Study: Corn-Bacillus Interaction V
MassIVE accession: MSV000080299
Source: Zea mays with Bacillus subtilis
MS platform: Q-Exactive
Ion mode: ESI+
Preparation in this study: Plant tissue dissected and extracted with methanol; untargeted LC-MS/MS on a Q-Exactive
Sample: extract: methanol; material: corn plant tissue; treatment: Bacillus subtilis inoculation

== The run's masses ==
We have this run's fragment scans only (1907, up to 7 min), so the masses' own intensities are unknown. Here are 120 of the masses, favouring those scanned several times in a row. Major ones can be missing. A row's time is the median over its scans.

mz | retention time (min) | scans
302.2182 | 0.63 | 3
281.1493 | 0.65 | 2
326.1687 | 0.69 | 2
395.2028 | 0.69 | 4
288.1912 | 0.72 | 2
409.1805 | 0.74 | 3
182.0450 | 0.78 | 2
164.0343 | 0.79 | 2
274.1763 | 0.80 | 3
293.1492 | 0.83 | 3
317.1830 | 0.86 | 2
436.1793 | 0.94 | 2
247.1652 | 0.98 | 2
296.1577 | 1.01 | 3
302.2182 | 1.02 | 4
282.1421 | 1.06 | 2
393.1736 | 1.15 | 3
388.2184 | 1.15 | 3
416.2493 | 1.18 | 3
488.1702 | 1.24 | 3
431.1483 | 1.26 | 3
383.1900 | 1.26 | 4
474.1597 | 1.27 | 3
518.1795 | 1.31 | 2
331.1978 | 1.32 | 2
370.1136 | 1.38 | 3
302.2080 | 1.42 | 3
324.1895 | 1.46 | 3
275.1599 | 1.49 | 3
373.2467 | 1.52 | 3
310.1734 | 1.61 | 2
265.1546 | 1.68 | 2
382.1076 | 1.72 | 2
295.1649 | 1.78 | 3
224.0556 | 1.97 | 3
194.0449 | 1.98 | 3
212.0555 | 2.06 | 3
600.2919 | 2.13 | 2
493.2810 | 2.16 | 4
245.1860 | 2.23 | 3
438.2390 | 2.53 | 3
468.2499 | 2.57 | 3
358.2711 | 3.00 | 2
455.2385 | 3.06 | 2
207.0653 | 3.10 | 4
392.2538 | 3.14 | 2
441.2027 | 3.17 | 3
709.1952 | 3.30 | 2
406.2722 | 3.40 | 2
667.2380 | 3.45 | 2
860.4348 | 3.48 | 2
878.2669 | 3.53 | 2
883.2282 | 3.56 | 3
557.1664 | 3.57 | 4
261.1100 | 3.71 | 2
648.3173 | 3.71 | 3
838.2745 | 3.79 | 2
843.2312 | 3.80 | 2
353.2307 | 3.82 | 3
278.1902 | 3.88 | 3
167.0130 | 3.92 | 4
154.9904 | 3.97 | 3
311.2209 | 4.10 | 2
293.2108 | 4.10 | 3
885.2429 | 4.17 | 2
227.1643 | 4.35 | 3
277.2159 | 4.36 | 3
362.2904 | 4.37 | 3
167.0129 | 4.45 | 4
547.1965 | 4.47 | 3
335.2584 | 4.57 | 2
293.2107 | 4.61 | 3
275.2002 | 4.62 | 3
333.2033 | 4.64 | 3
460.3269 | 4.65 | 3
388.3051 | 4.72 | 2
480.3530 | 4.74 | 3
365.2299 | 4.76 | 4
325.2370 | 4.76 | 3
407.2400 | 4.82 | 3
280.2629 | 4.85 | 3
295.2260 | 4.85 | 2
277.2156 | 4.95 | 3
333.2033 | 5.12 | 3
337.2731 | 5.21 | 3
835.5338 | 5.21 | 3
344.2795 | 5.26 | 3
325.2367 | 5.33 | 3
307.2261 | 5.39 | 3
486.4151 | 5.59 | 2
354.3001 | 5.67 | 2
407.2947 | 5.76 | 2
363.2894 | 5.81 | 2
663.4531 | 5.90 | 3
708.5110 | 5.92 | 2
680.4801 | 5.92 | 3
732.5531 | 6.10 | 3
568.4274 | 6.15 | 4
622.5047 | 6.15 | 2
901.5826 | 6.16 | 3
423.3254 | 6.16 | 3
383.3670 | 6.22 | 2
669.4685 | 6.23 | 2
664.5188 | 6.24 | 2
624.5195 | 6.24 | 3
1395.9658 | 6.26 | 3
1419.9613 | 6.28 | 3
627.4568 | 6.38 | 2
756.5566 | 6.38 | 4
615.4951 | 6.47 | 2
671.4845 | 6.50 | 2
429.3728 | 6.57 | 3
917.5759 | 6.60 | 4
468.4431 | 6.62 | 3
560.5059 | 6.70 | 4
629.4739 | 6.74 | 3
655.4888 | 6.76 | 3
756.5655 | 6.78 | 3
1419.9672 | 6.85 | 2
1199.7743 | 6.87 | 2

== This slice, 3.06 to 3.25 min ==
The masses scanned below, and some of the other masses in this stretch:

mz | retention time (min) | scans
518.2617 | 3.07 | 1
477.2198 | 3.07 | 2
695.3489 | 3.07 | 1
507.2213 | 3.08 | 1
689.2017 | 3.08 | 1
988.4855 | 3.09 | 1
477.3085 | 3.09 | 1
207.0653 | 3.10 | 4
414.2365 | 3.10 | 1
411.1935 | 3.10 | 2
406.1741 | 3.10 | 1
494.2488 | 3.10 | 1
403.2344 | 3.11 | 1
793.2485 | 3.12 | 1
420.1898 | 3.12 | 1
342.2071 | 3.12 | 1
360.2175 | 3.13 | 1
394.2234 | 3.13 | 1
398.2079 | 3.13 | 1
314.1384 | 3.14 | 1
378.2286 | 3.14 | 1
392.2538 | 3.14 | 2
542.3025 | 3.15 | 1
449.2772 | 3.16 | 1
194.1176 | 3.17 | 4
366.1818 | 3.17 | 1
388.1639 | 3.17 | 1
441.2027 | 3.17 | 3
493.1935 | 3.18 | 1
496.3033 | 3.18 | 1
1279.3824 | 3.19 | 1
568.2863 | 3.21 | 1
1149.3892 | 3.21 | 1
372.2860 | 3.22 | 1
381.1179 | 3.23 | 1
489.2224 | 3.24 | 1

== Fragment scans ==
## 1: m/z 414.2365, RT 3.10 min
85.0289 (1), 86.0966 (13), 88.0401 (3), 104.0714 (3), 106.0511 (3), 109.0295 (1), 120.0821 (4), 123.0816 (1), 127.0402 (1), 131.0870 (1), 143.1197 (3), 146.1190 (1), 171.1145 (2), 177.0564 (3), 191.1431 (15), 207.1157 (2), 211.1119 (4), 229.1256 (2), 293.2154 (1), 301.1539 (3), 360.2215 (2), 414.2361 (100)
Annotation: Small ions: 104.0714 C4H10NO2+, 88.0401 C3H6NO2+, 86.0966 C5H12N+, 85.0289 C4H5O2+. Possible markers: 86.0966 (leucine or isoleucine immonium).

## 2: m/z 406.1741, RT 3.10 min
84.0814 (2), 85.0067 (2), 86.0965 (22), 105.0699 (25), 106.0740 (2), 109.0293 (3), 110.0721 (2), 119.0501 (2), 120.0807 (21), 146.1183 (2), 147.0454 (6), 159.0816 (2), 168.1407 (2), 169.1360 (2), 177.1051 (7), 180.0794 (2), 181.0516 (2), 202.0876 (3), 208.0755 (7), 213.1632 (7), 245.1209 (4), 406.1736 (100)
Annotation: Small ions: 146.1183 C7H16NO2+, 120.0807 C8H10N+, 109.0293 C6H5O2+, 105.0699 C8H9+, 86.0965 C5H12N+, 84.0814 C5H10N+. Possible markers: 120.0807 (phenylalanine immonium), 86.0965 (leucine or isoleucine immonium).

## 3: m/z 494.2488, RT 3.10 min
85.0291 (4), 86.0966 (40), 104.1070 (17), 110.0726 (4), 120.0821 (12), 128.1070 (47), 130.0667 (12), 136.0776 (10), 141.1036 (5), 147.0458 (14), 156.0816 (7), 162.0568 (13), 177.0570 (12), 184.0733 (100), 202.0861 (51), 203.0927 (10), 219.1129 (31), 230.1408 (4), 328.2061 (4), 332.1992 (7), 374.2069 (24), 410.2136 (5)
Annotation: Small ions: 156.0816 C11H10N+, 104.1070 C5H14NO+, 86.0966 C5H12N+. Possible markers: 104.1070 (choline).

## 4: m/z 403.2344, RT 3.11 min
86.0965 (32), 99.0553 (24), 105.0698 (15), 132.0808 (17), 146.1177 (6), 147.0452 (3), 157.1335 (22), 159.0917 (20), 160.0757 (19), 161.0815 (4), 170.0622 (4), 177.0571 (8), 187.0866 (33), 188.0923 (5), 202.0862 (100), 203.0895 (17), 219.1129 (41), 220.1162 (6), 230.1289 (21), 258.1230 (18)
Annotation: Small ions: 159.0917 C10H11N2+, 132.0808 C9H10N+, 105.0698 C8H9+, 99.0553 C4H7N2O+, 86.0965 C5H12N+. Possible markers: 159.0917 (tryptophan immonium), 86.0965 (leucine or isoleucine immonium).

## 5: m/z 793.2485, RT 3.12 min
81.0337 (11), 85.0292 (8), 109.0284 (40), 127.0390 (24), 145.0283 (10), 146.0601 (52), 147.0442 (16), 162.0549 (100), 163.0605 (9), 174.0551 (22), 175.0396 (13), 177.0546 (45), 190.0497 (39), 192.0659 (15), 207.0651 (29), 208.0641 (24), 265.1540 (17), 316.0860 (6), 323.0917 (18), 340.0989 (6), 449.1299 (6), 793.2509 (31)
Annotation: Small ions: 85.0292 C4H5O2+.

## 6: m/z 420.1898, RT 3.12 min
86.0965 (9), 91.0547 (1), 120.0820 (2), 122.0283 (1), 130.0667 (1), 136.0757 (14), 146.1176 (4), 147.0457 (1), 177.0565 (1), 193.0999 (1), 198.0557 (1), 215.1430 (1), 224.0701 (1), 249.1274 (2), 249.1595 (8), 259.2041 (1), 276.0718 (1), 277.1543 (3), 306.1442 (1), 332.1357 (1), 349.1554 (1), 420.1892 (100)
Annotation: Likely formula C22H27N3O4 ([M+Na]+, ion C22H27N3NaO4+). Class: Polypeptides. This ion alone may not settle the call.
Peaks: 420.1892: C22H27N3NaO4+ precursor | 277.1543: C15H21N2O3+ | 249.1595: C14H21N2O2+ | 249.1274: C18H17O+ | 224.0701: C14H10NO2+ | 215.1430: C15H19O+ | 198.0557: C12H8NO2+ | 146.1176: C7H16NO2+ | 136.0757: C8H10NO+ | 91.0547: C7H7+ | 86.0965: C5H12N+

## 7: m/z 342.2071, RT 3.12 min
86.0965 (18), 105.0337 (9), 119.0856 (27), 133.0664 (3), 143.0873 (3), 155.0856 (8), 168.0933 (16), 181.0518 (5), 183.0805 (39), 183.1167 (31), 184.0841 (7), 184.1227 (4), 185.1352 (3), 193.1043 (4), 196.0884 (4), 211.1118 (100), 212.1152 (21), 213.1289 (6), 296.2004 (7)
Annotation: Tentative composition C21H28NO3+.
Peaks: 296.2004: C20H26NO+ | 211.1118: C15H15O+ | 183.1167: C14H15+ | 183.0805: C13H11O+ | 168.0933: C13H12+• | 155.0856: C12H11+ | 119.0856: C9H11+ | 105.0337: C7H5O+ | 86.0965: C5H12N+

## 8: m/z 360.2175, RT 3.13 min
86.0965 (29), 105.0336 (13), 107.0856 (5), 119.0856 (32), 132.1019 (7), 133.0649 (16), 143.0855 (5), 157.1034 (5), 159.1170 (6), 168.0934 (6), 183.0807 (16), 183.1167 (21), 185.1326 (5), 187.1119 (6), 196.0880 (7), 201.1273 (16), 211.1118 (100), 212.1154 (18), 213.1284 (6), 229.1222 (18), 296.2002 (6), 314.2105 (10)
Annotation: Tentative composition C21H30NO4+.
Peaks: 314.2105: C20H28NO2+ | 296.2002: C20H26NO+ | 229.1222: C15H17O2+ | 213.1284: C15H17O+ | 211.1118: C15H15O+ | 201.1273: C14H17O+ | 187.1119: C13H15O+ | 185.1326: C14H17+ | 183.1167: C14H15+ | 183.0807: C13H11O+ | 159.1170: C12H15+ | 143.0855: C11H11+ | 133.0649: C9H9O+ | 132.1019: C6H14NO2+ | 119.0856: C9H11+ | 107.0856: C8H11+ | 105.0336: C7H5O+ | 86.0965: C5H12N+

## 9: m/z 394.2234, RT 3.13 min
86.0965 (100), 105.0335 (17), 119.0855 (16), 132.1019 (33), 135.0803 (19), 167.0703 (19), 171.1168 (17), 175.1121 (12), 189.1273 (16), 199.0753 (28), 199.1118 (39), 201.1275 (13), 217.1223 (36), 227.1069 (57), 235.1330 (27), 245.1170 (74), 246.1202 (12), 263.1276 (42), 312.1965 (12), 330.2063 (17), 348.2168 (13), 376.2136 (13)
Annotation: Likely formula C21H31NO6 ([M+H]+, ion C21H32NO6+).
Peaks: 376.2136: C21H30NO5+ | 348.2168: C20H30NO4+ | 330.2063: C20H28NO3+ | 312.1965: C20H26NO2+ | 263.1276: C15H19O4+ | 245.1170: C15H17O3+ | 235.1330: C14H19O3+ | 217.1223: C14H17O2+ | 201.1275: C14H17O+ | 199.1118: C14H15O+ | 199.0753: C13H11O2+ | 189.1273: C13H17O+ | 175.1121: C12H15O+ | 171.1168: C13H15+ | 167.0703: C9H11O3+ | 135.0803: C9H11O+ | 132.1019: C6H14NO2+ | 119.0855: C9H11+ | 105.0335: C7H5O+ | 86.0965: C5H12N+

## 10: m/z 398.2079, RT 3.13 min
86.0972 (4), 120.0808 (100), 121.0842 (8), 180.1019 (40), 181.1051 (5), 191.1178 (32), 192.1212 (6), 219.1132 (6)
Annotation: Elutes with scan 6, and together they fit one molecule, C22H27N3O4, as [M+Na]+ there and [M+H]+ here. The ion is then C22H28N3O4+.
Peaks: 219.1132: C12H15N2O2+ | 191.1178: C11H15N2O+ | 180.1019: C10H14NO2+ | 120.0808: C8H10N+
Ranked candidates for C22H27N3O4 [M+H]+: COC(=O)C(Cc1ccccc1)NC(=O)C(Cc1ccccc1)NC(=O)C(C)N (in silico), p=0.16 | COC(=O)C(Cc1ccccc1)NC(=O)C(C)NC(=O)C(N)Cc1ccccc1 (in silico), p=0.05 | something else, p=0.79

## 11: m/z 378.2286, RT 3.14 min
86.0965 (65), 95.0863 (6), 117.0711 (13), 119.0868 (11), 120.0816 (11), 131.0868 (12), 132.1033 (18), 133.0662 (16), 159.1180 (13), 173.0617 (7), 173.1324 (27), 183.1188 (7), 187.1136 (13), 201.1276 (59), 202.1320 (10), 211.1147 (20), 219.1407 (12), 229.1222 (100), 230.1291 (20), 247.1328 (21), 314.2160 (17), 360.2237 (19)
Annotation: Small ions: 173.1324 C13H17+, 120.0816 C8H10N+, 95.0863 C7H11+, 86.0965 C5H12N+. Possible markers: 86.0965 (leucine or isoleucine immonium).

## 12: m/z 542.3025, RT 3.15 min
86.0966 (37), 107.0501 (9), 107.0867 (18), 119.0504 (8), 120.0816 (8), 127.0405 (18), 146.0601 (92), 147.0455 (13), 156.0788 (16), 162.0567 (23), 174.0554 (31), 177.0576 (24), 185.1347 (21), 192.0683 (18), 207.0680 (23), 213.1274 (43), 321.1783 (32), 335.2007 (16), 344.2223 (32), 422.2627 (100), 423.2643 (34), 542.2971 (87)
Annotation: Small ions: 120.0816 C8H10N+, 107.0501 C7H7O+, 86.0966 C5H12N+. Possible markers: 86.0966 (leucine or isoleucine immonium).

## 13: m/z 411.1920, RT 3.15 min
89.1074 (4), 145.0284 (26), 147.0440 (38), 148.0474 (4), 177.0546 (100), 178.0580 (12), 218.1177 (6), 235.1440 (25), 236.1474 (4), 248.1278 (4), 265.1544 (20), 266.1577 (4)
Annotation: [M+H]+ of C23H26N2O5, probably COc1cc(C=CC(=O)NCCCCNC(=O)C=Cc2ccc(O)cc2)ccc1O.
Peaks: 265.1544: C14H21N2O3+ | 235.1440: C13H19N2O2+ | 218.1177: C13H16NO2+ | 177.0546: C10H9O3+ feruloyl acylium | 147.0440: C9H7O2+ coumaroyl acylium | 145.0284: C9H5O2+ | 89.1074: C4H13N2+
Ranked candidates for C23H26N2O5 [M+H]+: COc1cc(C=CC(=O)NCCCCNC(=O)C=Cc2ccc(O)cc2)ccc1O, p=0.72 | Coumaroyl feruloylputrescine, COc1cc(C=CC(=O)N(CCCCN)C(=O)C=Cc2ccc(O)cc2)ccc1O, p=0.04 | something else, p=0.24

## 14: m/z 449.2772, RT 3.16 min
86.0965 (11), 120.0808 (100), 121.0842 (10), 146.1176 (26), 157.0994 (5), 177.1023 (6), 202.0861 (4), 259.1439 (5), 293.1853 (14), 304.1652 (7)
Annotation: Tentative composition C23H37N4O5+.
Peaks: 304.1652: C16H22N3O3+ | 293.1853: C16H25N2O3+ | 259.1439: C15H19N2O2+ | 177.1023: C10H13N2O+ | 146.1176: C7H16NO2+ | 120.0808: C8H10N+ | 86.0965: C5H12N+

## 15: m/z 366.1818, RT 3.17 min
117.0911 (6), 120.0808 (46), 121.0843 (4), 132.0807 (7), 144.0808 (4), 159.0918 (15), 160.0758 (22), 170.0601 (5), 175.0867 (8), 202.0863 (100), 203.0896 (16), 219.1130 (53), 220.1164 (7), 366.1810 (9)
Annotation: Likely COC(=O)C(Cc1c[nH]c2ccccc12)NC(=O)C(N)Cc1ccccc1 or a close isomer (C21H23N3O3, [M+H]+). Class: Carboxylic acids and derivatives.
Peaks: 366.1810: C21H24N3O3+ precursor | 219.1130: C12H15N2O2+ | 202.0863: C12H12NO2+ | 175.0867: C10H11N2O+ | 170.0601: C11H8NO+ | 160.0758: C10H10NO+ | 159.0918: C10H11N2+ | 132.0807: C9H10N+ | 120.0808: C8H10N+ | 117.0911: C6H13O2+

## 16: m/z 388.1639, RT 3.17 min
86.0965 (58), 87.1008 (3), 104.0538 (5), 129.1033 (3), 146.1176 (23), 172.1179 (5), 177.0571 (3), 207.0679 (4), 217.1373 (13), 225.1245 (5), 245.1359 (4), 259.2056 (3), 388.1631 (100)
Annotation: Appears at about the same time as scan 15, and together they fit one molecule, C21H23N3O3, as [M+H]+ there and [M+Na]+ here. Likely COC(=O)C(Cc1c[nH]c2ccccc12)NC(=O)C(N)Cc1ccccc1 or a close isomer (C21H23N3O3, [M+Na]+). This ion alone may not settle the call.
Peaks: 388.1631: C21H23N3NaO3+ precursor | 146.1176: C7H16NO2+ | 86.0965: C5H12N+

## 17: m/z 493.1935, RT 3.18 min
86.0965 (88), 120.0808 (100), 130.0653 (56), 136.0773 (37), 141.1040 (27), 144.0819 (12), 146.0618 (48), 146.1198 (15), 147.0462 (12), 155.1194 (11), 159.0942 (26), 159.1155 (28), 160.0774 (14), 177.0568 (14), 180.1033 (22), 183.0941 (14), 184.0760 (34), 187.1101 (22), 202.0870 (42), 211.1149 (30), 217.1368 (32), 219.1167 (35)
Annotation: Small ions: 130.0653 C9H8N+, 120.0808 C8H10N+, 86.0965 C5H12N+. Possible markers: 130.0653 (indole methylene), 120.0808 (phenylalanine immonium).

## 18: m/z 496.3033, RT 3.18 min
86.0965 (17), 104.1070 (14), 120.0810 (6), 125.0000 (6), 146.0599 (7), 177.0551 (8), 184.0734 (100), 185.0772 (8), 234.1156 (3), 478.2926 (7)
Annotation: Tentatively the lipid PC 15:0 (C23H46NO8P, [M+H]+).
Peaks: 478.2926: C23H45NO7P+ | 184.0734: C5H15NO4P+ | 177.0551: C10H9O3+ | 146.0599: C9H8NO+ | 125.0000: C2H6O4P+ | 120.0810: C8H10N+ | 104.1070: C5H14NO+ | 86.0965: C5H12N+

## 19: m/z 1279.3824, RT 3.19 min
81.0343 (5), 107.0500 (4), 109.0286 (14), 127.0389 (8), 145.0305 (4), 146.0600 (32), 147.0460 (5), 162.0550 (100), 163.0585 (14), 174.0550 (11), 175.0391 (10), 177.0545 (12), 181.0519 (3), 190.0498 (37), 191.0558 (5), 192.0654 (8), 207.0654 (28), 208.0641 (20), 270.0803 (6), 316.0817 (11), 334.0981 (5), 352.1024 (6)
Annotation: Small ions: 109.0286 C6H5O2+, 81.0343 C5H5O+.

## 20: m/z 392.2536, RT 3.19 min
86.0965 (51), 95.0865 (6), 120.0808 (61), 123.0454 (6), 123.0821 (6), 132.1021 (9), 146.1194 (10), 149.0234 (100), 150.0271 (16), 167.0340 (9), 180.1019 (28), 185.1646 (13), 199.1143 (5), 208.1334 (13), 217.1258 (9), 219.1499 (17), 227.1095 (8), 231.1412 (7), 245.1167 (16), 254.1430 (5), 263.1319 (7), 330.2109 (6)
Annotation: Likely formula C21H33N3O4 ([M+H]+, ion C21H34N3O4+).
Peaks: 245.1167: C15H17O3+ | 219.1499: C13H19N2O+ | 208.1334: C12H18NO2+ | 185.1646: C10H21N2O+ | 180.1019: C10H14NO2+ | 167.0340: C8H7O4+ | 149.0234: C8H5O3+ | 132.1021: C6H14NO2+ | 120.0808: C8H10N+ | 95.0865: C7H11+ | 86.0965: C5H12N+
Ranked candidates for C21H33N3O4 [M+H]+: COC(=O)C(Cc1ccccc1)NC(=O)C(NC(=O)C(N)CC(C)C)C(C)C (in silico), p=0.11 | something else, p=0.89

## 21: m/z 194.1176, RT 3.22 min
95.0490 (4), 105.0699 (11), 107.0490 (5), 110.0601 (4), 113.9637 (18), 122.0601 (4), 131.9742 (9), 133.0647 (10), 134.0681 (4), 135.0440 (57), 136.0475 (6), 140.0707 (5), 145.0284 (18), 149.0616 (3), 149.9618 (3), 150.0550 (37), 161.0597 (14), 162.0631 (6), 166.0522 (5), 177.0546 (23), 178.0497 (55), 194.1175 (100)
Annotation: Tentative composition C11H16NO2+.

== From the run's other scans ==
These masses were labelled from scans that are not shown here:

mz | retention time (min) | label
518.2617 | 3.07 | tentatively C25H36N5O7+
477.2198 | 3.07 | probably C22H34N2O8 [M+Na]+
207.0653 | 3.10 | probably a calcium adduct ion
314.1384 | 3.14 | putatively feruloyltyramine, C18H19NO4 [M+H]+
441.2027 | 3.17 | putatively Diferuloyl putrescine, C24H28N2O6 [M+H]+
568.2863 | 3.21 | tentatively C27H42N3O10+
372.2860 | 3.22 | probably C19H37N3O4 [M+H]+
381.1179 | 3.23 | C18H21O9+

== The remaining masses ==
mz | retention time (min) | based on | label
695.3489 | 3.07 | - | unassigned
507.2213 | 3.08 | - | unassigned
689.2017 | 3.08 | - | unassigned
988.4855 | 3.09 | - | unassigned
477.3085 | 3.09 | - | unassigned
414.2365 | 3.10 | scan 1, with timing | probably [M+Na]+ of the molecule that gives 392.2538 (C21H33N3O4)
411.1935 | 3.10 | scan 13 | likely COc1cc(C=CC(=O)NCCCCNC(=O)C=Cc2ccc(O)cc2)ccc1O, C23H26N2O5 [M+H]+
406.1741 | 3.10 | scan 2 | unassigned
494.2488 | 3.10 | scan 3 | unassigned
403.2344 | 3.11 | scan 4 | unassigned
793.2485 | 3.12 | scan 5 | unassigned
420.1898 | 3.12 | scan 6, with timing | probably [M+Na]+ of the molecule that gives 398.2079 (C22H27N3O4)
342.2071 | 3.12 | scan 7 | tentatively C21H28NO3+
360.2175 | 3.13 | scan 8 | tentatively C21H30NO4+
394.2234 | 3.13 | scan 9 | probably C21H31NO6 [M+H]+
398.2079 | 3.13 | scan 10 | probably C22H27N3O4 [M+H]+
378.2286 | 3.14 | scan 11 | unassigned
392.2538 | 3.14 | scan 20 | probably C21H33N3O4 [M+H]+
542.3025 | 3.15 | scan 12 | unassigned
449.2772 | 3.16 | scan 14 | tentatively C23H37N4O5+
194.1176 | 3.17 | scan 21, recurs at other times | tentatively C11H16NO2+ (perhaps background, or a peak's tail)
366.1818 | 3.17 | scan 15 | likely COC(=O)C(Cc1c[nH]c2ccccc12)NC(=O)C(N)Cc1ccccc1 or an isomer, C21H23N3O3 [M+H]+
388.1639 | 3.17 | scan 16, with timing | probably [M+Na]+ of the molecule that gives 366.1818 (C21H23N3O3)
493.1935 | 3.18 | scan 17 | unassigned
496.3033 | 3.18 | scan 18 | tentatively PC 15:0, C23H46NO8P [M+H]+
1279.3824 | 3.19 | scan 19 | unassigned
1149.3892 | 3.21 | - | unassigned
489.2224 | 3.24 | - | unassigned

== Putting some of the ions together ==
- At 3.13 min, 2 masses probably come from one molecule, C22H27N3O4: 398.2079 [M+H]+ and 420.1898 [M+Na]+.
- At 3.14 min, 2 masses probably come from one molecule, C21H33N3O4: 392.2538 [M+H]+ and 414.2365 [M+Na]+.
- At 3.17 min, 2 masses probably come from one molecule, likely COC(=O)C(Cc1c[nH]c2ccccc12)NC(=O)C(N)Cc1ccccc1 or an isomer (C21H23N3O3): 366.1818 [M+H]+ and 388.1639 [M+Na]+.